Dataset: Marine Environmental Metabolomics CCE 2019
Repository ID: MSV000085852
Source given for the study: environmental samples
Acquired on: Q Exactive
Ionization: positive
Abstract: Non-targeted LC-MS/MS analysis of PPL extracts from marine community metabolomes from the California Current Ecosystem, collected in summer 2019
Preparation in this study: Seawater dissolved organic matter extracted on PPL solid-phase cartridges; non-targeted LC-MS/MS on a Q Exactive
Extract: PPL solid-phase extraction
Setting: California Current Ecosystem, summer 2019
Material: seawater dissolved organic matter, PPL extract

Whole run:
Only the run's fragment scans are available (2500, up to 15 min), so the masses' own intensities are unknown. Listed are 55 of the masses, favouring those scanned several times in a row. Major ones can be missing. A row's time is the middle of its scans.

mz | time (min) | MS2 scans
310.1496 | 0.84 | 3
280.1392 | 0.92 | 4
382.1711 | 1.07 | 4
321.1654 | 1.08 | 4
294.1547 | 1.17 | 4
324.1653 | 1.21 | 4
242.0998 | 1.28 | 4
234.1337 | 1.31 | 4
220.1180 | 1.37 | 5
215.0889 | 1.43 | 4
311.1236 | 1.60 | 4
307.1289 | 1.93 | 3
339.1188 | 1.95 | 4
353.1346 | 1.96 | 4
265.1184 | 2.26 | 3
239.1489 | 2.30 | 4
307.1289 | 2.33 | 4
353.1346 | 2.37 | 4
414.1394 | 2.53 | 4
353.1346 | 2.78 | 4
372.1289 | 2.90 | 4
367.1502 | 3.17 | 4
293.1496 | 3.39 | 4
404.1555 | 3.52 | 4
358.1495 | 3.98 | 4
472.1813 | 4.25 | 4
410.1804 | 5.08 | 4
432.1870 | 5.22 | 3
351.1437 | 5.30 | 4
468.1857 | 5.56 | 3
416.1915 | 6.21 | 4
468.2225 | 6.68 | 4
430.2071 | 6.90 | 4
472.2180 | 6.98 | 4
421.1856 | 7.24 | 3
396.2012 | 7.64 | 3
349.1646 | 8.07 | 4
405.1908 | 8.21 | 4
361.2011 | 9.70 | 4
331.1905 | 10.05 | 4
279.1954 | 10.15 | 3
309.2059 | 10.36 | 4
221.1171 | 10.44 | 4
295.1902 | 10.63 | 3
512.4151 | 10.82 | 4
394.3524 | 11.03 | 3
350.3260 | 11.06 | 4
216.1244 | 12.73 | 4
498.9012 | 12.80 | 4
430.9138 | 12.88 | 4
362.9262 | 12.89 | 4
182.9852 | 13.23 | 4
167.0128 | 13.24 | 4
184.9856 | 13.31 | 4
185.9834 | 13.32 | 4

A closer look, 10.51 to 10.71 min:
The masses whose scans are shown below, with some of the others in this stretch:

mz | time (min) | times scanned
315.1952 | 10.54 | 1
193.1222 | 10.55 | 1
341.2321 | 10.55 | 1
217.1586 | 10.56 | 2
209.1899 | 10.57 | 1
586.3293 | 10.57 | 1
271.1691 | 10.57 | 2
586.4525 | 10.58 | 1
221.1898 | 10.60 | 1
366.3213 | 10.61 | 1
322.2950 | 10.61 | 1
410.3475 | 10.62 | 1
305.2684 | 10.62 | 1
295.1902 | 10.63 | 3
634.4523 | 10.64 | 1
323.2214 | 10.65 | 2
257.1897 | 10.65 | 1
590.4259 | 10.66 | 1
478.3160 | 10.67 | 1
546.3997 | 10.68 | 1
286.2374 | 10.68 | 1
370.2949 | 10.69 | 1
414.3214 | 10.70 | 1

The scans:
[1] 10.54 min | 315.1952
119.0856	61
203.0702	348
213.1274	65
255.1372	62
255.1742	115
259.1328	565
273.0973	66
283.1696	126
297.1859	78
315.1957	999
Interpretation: The ion is C20H27O3+. Confidence 1.00.
Annotated peaks: 315.1957 = C20H27O3+ precursor; 297.1859 = C20H25O2+; 283.1696 = C19H23O2+; 259.1328 = C16H19O3+; 255.1742 = C18H23O+; 213.1274 = C15H17O+; 203.0702 = C12H11O3+; 119.0856 = C9H11+

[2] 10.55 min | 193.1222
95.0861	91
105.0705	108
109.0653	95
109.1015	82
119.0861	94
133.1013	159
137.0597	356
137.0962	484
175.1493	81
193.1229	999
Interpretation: The ion is C12H17O2+. Confidence 1.00.
Annotated peaks: 193.1229 = C12H17O2+ precursor; 137.0962 = C9H13O+; 137.0597 = C8H9O2+; 133.1013 = C10H13+; 119.0861 = C9H11+; 109.1015 = C8H13+; 109.0653 = C7H9O+; 105.0705 = C8H9+; 95.0861 = C7H11+

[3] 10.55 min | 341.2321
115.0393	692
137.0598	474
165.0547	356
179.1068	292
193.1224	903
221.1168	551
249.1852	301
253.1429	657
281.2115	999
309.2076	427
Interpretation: Ion C19H33O5+, likely [M+H]+ of C19H32O5; structure open. Confidence 0.90.
Annotated peaks: 309.2076 = C18H29O4+; 281.2115 = C17H29O3+; 249.1852 = C16H25O2+; 193.1224 = C12H17O2+; 179.1068 = C11H15O2+; 165.0547 = C9H9O3+; 137.0598 = C8H9O2+; 115.0393 = C5H7O3+

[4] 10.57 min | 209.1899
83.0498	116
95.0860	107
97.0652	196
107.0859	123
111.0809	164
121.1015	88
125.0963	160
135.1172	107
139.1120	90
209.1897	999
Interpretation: The ion is C14H25O+. Confidence 1.00.
Annotated peaks: 209.1897 = C14H25O+ precursor; 139.1120 = C9H15O+; 135.1172 = C10H15+; 125.0963 = C8H13O+; 121.1015 = C9H13+; 111.0809 = C7H11O+; 107.0859 = C8H11+; 97.0652 = C6H9O+; 95.0860 = C7H11+; 83.0498 = C5H7O+

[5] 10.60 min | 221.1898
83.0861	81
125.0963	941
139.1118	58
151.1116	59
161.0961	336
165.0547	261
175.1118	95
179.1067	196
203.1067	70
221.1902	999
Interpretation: Ion C15H25O+, likely [M+H]+ of C15H24O; structure open. Confidence 0.97.
Annotated peaks: 221.1902 = C15H25O+ precursor; 151.1116 = C10H15O+; 139.1118 = C9H15O+; 125.0963 = C8H13O+; 83.0861 = C6H11+

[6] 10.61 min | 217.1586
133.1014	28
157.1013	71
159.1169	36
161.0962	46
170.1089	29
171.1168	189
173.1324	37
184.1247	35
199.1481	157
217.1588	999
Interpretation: The ion is C15H21O+. Confidence 1.00.
Annotated peaks: 217.1588 = C15H21O+ precursor; 199.1481 = C15H19+; 184.1247 = C14H16+•; 173.1324 = C13H17+; 171.1168 = C13H15+; 170.1089 = C13H14+•; 161.0962 = C11H13O+; 159.1169 = C12H15+; 157.1013 = C12H13+; 133.1014 = C10H13+

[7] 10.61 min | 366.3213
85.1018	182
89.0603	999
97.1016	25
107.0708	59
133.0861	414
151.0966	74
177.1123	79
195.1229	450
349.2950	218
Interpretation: Ion C19H44NO5+, likely [M+NH4]+ of C19H40O5; structure open. Confidence 0.99.
Possible structures for C19H40O5 [M+NH4]+ (probability): 0.49 2-[2-[2-(2-undecoxyethoxy)ethoxy]ethoxy]ethanol, CCCCCCCCCCCOCCOCCOCCOCCO; 0.51 something else
Annotated peaks: 349.2950 = C19H41O5+; 195.1229 = C8H19O5+; 151.0966 = C6H15O4+; 107.0708 = C4H11O3+; 85.1018 = C6H13+

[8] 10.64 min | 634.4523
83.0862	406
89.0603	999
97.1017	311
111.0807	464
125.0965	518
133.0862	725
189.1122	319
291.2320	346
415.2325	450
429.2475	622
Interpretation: Nonoxynol-9, CCCCCCCCCc1ccc(OCCOCCOCCOCCOCCOCCOCCOCCOCCO)cc1 or a close isomer (C33H60O10, [M+NH4]+). Confidence 0.92.
Annotated peaks: 291.2320 = C19H31O2+; 189.1122 = C9H17O4+; 133.0862 = C6H13O3+; 125.0965 = C8H13O+; 111.0807 = C7H11O+; 97.1017 = C7H13+; 89.0603 = C4H9O2+; 83.0862 = C6H11+

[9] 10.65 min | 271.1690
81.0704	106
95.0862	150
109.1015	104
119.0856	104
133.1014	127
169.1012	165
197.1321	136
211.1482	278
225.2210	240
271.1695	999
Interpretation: The ion is C18H23O2+. Confidence 0.98.
Annotated peaks: 271.1695 = C18H23O2+ precursor; 211.1482 = C16H19+; 197.1321 = C15H17+; 169.1012 = C13H13+; 133.1014 = C10H13+; 119.0856 = C9H11+; 109.1015 = C8H13+; 95.0862 = C7H11+; 81.0704 = C6H9+

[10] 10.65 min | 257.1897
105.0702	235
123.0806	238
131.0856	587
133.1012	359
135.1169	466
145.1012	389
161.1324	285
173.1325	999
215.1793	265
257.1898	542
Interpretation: The ion is C18H25O+. Confidence 1.00.
Annotated peaks: 257.1898 = C18H25O+ precursor; 215.1793 = C16H23+; 173.1325 = C13H17+; 161.1324 = C12H17+; 145.1012 = C11H13+; 135.1169 = C10H15+; 133.1012 = C10H13+; 131.0856 = C10H11+; 123.0806 = C8H11O+; 105.0702 = C8H9+

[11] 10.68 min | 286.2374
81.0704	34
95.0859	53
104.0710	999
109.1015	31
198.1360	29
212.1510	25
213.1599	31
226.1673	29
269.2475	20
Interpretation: The ion is C16H32NO3+. Confidence 1.00.
Annotated peaks: 104.0710 = C4H10NO2+; 95.0859 = C7H11+

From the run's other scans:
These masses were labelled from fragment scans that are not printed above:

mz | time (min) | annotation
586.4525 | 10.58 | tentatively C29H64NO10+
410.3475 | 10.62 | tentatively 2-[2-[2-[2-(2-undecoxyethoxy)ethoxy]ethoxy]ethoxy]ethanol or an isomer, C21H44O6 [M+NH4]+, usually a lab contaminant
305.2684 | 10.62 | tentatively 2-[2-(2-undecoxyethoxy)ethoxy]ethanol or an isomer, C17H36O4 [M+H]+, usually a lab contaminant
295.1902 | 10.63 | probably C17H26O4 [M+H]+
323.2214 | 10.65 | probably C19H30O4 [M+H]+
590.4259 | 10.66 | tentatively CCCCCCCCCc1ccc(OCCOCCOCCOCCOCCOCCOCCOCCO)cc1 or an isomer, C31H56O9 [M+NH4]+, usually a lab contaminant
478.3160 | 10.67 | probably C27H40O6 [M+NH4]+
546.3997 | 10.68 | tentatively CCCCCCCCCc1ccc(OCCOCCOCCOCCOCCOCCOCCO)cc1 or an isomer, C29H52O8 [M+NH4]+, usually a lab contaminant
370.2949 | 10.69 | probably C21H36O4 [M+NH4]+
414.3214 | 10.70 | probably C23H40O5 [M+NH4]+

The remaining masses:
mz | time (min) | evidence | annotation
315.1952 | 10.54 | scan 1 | C20H27O3+
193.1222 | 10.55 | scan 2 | C12H17O2+
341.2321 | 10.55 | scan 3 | probably C19H32O5 [M+H]+
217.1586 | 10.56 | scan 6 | C15H21O+
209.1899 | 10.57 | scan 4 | C14H25O+
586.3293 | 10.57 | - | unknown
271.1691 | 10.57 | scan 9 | C18H23O2+
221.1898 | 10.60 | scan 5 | probably C15H24O [M+H]+
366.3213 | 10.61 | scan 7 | probably C19H40O5 [M+NH4]+
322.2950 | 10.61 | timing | probably [M+NH4]+ of the molecule that gives 305.2684 (tentatively 2-[2-(2-undecoxyethoxy)ethoxy]ethanol or an isomer), usually a lab contaminant
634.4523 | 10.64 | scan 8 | Nonoxynol-9 or an isomer, C33H60O10 [M+NH4]+, usually a lab contaminant
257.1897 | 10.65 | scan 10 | C18H25O+
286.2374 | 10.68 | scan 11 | C16H32NO3+

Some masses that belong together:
- At 10.62 min, 2 masses probably come from one molecule, tentatively 2-[2-(2-undecoxyethoxy)ethoxy]ethanol or an isomer (C17H36O4), usually a lab contaminant: 305.2684 [M+H]+ and 322.2950 [M+NH4]+.